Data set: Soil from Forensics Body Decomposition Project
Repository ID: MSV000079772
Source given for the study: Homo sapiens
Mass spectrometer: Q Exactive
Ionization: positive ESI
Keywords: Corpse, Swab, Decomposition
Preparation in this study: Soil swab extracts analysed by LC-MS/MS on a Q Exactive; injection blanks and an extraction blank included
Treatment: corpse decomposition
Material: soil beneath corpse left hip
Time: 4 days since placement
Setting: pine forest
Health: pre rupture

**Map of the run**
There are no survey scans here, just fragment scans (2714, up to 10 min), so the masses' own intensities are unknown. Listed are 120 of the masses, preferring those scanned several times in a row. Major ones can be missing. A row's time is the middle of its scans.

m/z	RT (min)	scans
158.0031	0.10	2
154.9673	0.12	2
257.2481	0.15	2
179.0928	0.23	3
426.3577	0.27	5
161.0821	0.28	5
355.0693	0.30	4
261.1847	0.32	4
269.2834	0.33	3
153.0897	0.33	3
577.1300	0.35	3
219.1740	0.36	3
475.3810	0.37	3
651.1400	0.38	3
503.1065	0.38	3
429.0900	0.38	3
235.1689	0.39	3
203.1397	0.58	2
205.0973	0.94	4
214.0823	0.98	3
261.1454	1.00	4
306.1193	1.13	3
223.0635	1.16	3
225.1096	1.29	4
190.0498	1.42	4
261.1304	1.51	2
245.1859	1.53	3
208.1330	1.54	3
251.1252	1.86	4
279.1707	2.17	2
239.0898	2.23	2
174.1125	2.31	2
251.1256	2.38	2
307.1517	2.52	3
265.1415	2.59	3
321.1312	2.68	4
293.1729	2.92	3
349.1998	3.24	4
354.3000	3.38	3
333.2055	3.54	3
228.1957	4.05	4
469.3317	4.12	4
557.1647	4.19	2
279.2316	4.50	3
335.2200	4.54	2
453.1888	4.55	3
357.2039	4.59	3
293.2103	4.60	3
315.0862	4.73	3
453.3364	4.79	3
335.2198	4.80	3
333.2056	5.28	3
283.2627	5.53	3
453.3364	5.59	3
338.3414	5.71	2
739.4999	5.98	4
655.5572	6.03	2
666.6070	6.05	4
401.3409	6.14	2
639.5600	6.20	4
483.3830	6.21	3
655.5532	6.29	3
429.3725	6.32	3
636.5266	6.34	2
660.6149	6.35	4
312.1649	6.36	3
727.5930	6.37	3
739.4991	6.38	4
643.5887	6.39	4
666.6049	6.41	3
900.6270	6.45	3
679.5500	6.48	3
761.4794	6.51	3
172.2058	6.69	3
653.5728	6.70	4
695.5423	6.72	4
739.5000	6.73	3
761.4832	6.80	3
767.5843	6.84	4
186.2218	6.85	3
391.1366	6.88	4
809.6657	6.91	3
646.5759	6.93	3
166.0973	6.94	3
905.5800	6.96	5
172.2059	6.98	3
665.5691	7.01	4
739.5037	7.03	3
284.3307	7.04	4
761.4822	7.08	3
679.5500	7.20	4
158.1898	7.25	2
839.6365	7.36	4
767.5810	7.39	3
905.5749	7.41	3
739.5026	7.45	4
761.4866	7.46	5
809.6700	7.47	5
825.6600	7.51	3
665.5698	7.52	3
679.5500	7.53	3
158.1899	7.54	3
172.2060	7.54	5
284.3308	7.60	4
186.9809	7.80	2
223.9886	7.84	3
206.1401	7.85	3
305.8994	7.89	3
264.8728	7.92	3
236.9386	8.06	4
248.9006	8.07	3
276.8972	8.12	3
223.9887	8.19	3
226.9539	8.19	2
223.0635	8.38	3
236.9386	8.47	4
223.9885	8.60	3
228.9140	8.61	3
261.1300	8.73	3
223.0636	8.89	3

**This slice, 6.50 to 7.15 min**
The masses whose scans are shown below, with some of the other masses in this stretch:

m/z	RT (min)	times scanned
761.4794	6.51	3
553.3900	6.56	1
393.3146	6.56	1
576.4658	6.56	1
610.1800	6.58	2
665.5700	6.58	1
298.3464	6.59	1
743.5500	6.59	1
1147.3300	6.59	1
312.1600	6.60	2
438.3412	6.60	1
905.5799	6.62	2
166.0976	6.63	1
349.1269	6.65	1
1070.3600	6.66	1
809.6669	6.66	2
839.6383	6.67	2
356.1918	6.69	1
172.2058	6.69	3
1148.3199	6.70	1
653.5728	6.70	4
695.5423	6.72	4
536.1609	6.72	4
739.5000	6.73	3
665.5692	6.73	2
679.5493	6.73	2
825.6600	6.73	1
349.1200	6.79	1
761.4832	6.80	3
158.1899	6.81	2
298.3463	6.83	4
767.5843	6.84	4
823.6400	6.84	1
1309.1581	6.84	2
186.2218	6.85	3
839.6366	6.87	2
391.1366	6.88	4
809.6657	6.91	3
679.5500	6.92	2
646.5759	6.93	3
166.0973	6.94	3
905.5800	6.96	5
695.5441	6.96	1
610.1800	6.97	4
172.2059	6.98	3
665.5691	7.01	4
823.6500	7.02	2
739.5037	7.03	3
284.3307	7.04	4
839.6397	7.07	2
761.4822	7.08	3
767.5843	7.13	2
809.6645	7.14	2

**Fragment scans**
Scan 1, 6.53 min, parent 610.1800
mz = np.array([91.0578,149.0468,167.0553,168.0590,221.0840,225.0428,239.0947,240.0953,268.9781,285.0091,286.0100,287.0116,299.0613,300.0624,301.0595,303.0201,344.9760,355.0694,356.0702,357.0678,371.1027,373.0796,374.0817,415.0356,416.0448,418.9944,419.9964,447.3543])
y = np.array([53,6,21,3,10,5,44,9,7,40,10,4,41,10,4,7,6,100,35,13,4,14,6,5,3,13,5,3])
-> Likely siloxane background ion. (p = 0.95)

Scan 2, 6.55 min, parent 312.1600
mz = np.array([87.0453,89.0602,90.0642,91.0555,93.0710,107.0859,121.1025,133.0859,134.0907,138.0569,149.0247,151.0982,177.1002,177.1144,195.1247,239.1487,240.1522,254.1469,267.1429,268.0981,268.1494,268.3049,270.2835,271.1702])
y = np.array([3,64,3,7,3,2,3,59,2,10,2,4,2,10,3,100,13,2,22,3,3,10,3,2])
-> Low-mass fragments fit 133.0859 C6H13O3+, 89.0602 C4H9O2+.

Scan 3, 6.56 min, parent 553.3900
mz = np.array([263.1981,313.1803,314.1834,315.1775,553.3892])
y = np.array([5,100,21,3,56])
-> C30H58NaO5S+; most likely C30H58O5S as [M+Na]+. No structure assigned. (p = 0.71).
Peak formulas, by exact mass: m/z 263.1981 C15H28NaO2+ | m/z 313.1803 C15H30NaO3S+ | m/z 553.3892 C30H58NaO5S+ (precursor)
Candidates for C30H58O5S [M+Na]+, with the chance of each: Didodecyl 3,3'-sulphinylbispropionate, CCCCCCCCCCCCOC(=O)CC[S+]([O-])CCC(=O)OCCCCCCCCCCCC (0.37) | not listed (0.63)

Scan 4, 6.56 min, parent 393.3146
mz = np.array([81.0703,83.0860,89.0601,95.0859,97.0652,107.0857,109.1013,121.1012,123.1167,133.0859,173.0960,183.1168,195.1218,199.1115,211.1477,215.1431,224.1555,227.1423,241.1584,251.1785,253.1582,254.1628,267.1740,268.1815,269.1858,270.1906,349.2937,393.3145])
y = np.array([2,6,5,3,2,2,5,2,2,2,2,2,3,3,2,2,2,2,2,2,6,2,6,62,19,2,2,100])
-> [M+H]+ of C28H40O; best candidate, uncertain: Ergosta-4,6,8(14),22-tetraen-3-one, CC(C)C(C)C=CC(C)C1CCC2=C3C=CC4=CC(=O)CCC4(C)C3CCC21C. (p = 0.52).
Peak formulas, by exact mass: m/z 83.0860 C6H11+ | m/z 95.0859 C7H11+ | m/z 109.1013 C8H13+ | m/z 199.1115 C14H15O+ (loss of C14H26) | m/z 253.1582 C18H21O+ (loss of C10H20) | m/z 267.1740 C19H23O+ (loss of C9H18) | m/z 268.1815 C19H24O+• | m/z 393.3145 C28H41O+ (precursor)
Candidates for C28H40O [M+H]+, with the chance of each: Ergosta-4,6,8(14),22-tetraen-3-one, CC(C)C(C)C=CC(C)C1CCC2=C3C=CC4=CC(=O)CCC4(C)C3CCC21C (0.52) | not listed (0.48)

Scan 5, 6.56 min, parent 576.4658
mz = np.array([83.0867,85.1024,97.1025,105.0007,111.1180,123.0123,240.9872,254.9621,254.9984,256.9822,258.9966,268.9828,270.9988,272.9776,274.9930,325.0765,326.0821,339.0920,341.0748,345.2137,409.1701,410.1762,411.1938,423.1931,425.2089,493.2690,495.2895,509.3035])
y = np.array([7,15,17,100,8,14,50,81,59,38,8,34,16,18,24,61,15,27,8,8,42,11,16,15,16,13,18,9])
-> Best ion formula, uncertain: C32H66NO5S+. Some main peaks are unassigned, so the spectrum may be mixed.

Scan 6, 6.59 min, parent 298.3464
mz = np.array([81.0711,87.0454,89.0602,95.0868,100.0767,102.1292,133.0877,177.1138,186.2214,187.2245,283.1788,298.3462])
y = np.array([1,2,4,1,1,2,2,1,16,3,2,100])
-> Best ion formula, uncertain: C20H44N+. (p = 0.66). Likely class: Organonitrogen compounds.
Peak formulas, by exact mass: m/z 186.2214 C12H28N+ (loss of C8H16) | m/z 298.3462 C20H44N+ (precursor)

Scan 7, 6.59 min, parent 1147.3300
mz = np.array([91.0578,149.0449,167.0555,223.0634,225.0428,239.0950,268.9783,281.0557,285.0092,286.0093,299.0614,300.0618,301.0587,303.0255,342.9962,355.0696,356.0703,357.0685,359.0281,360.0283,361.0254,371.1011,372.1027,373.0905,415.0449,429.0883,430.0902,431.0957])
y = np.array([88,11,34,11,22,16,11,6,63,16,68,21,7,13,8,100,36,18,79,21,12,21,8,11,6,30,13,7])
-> Likely siloxane background ion. (p = 0.95)

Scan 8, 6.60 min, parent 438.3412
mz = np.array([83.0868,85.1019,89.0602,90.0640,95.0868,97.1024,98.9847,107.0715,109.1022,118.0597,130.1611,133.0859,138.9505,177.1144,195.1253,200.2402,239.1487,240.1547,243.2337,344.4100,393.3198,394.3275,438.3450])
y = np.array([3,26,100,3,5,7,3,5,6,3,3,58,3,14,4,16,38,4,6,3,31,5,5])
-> Ranked ion formulas (unconfirmed): C22H48NO7+ 0.32. Losses from the precursor: CH3NO to 393.3198. Low-mass fragments fit 133.0859 C6H13O3+, 89.0602 C4H9O2+, 85.1019 C6H13+.

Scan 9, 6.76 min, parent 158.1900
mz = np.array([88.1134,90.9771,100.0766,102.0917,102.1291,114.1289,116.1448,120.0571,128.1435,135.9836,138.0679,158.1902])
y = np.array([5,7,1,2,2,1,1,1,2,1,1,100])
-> Ion formula C10H24N+; adduct and structure open. This scan alone may not settle the call.

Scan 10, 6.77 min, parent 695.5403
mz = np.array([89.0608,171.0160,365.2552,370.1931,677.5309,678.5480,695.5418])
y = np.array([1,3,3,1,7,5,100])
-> Likely inorganic or metal-containing ion. This scan alone may not settle the call. (p = 0.78)

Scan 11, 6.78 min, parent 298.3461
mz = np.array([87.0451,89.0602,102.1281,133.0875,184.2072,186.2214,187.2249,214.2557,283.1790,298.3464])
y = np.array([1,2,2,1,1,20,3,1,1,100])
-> Ion formula C20H44N+; adduct and structure open. (p = 0.97). Likely class: Organonitrogen compounds. This scan alone may not settle the call.
Peak formulas, by exact mass: m/z 102.1281 C6H16N+ (loss of C14H28) | m/z 186.2214 C12H28N+ (loss of C8H16) | m/z 298.3464 C20H44N+ (precursor)

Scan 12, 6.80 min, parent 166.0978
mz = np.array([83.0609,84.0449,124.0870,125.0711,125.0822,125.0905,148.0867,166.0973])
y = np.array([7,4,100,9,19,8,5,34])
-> C8H12N3O+; most likely C8H11N3O as [M+H]+. No structure assigned. (p = 0.89).
Peak formulas, by exact mass: m/z 83.0609 C4H7N2+ (loss of C4H5NO) | m/z 124.0870 C6H10N3+ (loss of C2H2O) | m/z 125.0711 C6H9N2O+ (loss of C2H3N) | m/z 148.0867 C8H10N3+ (loss of H2O) | m/z 166.0973 C8H12N3O+ (precursor)
Candidates for C8H11N3O [M+H]+, with the chance of each: N-(2,5-dimethylpyrimidin-4-yl)acetamide, CC(=O)Nc1nc(C)ncc1C (in silico) (0.09) | CC(=O)Nc1cnc(C)nc1C (in silico) (0.04) | CC(=O)Nc1nc(C)cnc1C (in silico) (0.04) | not listed (0.83)

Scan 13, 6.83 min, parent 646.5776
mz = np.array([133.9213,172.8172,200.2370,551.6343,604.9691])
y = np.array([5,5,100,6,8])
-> Ranked ion formulas (unconfirmed): C41H76NO4+ 0.36.

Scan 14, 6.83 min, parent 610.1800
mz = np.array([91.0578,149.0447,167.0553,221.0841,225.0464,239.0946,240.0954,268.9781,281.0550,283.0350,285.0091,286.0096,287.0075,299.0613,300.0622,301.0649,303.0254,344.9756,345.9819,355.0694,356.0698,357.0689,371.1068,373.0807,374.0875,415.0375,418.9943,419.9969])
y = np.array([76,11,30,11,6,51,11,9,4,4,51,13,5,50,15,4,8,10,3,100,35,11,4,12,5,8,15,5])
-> Likely siloxane background ion. (p = 0.95)

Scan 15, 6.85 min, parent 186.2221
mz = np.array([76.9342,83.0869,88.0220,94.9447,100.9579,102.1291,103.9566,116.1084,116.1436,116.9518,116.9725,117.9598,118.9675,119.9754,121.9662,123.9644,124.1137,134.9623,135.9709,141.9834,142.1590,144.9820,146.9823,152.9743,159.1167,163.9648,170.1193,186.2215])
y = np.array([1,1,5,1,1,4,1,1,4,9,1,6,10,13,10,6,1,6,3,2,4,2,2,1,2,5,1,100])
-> Best ion formula, uncertain: C12H28N+. May be an in-source fragment.

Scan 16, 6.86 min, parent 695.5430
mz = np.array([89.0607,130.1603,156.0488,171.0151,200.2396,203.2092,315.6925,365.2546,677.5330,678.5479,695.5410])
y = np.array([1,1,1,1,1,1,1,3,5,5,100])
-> Likely inorganic or metal-containing ion. (p = 0.80)

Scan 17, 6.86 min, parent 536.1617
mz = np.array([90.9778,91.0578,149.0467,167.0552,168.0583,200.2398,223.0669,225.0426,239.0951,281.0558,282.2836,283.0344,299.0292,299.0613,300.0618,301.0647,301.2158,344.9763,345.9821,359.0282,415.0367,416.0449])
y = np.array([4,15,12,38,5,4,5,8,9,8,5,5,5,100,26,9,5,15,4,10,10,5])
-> Likely siloxane background ion. (p = 0.95)

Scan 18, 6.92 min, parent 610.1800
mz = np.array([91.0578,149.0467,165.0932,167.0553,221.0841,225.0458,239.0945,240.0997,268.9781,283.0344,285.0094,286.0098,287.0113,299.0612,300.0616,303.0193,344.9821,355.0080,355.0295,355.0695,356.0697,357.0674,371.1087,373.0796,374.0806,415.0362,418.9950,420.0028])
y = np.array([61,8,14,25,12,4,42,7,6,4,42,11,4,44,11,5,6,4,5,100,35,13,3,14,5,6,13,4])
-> Likely siloxane background ion. (p = 0.95)

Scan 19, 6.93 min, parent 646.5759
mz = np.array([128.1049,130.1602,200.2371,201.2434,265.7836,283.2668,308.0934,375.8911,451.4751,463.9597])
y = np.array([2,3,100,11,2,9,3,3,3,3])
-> Ranked ion formulas (unconfirmed): C41H76NO4+ 0.63.

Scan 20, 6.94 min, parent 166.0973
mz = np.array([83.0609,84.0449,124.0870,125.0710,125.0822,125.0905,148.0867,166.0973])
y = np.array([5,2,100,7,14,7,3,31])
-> C8H12N3O+; most likely C8H11N3O as [M+H]+. No structure assigned. (p = 0.89).
Peak formulas, by exact mass: m/z 83.0609 C4H7N2+ (loss of C4H5NO) | m/z 124.0870 C6H10N3+ (loss of C2H2O) | m/z 125.0710 C6H9N2O+ (loss of C2H3N) | m/z 166.0973 C8H12N3O+ (precursor)
Candidates for C8H11N3O [M+H]+, with the chance of each: N-(2,5-dimethylpyrimidin-4-yl)acetamide, CC(=O)Nc1nc(C)ncc1C (in silico) (0.09) | CC(=O)Nc1cnc(C)nc1C (in silico) (0.04) | CC(=O)Nc1nc(C)cnc1C (in silico) (0.04) | not listed (0.83)

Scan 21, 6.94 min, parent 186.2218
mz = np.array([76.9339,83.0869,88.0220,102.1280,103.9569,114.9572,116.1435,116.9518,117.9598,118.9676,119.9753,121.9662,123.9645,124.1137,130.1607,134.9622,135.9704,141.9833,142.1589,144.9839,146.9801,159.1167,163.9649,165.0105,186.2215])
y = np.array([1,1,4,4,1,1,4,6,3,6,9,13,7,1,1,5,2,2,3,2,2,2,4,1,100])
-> Best ion formula, uncertain: C12H28N+. May be an in-source fragment.

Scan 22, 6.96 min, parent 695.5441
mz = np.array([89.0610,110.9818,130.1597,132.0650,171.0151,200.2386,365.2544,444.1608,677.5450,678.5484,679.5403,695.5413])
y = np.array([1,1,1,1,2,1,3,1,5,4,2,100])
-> Likely inorganic or metal-containing ion. This scan alone may not settle the call. (p = 0.70)

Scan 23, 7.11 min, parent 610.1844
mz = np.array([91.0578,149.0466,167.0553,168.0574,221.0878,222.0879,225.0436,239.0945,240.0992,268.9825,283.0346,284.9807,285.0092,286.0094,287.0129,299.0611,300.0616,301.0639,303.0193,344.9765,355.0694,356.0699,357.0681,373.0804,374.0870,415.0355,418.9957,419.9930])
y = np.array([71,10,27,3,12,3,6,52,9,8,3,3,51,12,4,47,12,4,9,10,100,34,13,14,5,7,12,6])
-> Likely siloxane background ion. (p = 0.95)

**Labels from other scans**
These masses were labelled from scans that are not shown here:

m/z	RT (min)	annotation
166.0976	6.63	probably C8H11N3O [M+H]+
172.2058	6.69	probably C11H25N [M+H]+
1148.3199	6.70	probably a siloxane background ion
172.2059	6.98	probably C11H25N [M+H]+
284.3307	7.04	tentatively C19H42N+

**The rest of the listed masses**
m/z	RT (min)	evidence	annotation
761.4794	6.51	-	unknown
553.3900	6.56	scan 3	probably C30H58O5S [M+Na]+
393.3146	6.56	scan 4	tentatively Ergosta-4,6,8(14),22-tetraen-3-one, C28H40O [M+H]+
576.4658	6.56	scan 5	tentatively C32H66NO5S+ (the spectrum may be mixed)
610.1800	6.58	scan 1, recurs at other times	probably a siloxane background ion (perhaps background, or a peak's tail)
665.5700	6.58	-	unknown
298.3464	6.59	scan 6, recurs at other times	tentatively C20H44N+ (perhaps background, or a peak's tail)
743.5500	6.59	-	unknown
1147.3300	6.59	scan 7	probably a siloxane background ion
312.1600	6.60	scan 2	unknown
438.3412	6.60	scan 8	unknown
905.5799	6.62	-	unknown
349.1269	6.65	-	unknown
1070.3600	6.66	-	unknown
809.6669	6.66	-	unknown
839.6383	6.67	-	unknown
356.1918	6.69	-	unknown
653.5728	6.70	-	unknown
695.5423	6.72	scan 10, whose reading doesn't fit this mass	unknown
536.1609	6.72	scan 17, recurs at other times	probably a siloxane background ion (perhaps background, or a peak's tail)
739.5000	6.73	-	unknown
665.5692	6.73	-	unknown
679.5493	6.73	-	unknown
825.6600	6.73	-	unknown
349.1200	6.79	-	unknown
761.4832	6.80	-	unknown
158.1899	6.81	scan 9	probably C10H24N+
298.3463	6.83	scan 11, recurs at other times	probably C20H44N+ (perhaps background, or a peak's tail)
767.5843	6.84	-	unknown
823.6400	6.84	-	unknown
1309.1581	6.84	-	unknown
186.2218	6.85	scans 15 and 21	tentatively C12H28N+
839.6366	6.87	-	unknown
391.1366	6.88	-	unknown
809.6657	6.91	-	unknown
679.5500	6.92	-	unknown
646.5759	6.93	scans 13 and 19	unknown
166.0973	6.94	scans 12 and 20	probably C8H11N3O [M+H]+
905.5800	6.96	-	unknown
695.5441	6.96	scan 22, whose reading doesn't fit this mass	unknown
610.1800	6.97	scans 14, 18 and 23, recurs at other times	probably a siloxane background ion (perhaps background, or a peak's tail)
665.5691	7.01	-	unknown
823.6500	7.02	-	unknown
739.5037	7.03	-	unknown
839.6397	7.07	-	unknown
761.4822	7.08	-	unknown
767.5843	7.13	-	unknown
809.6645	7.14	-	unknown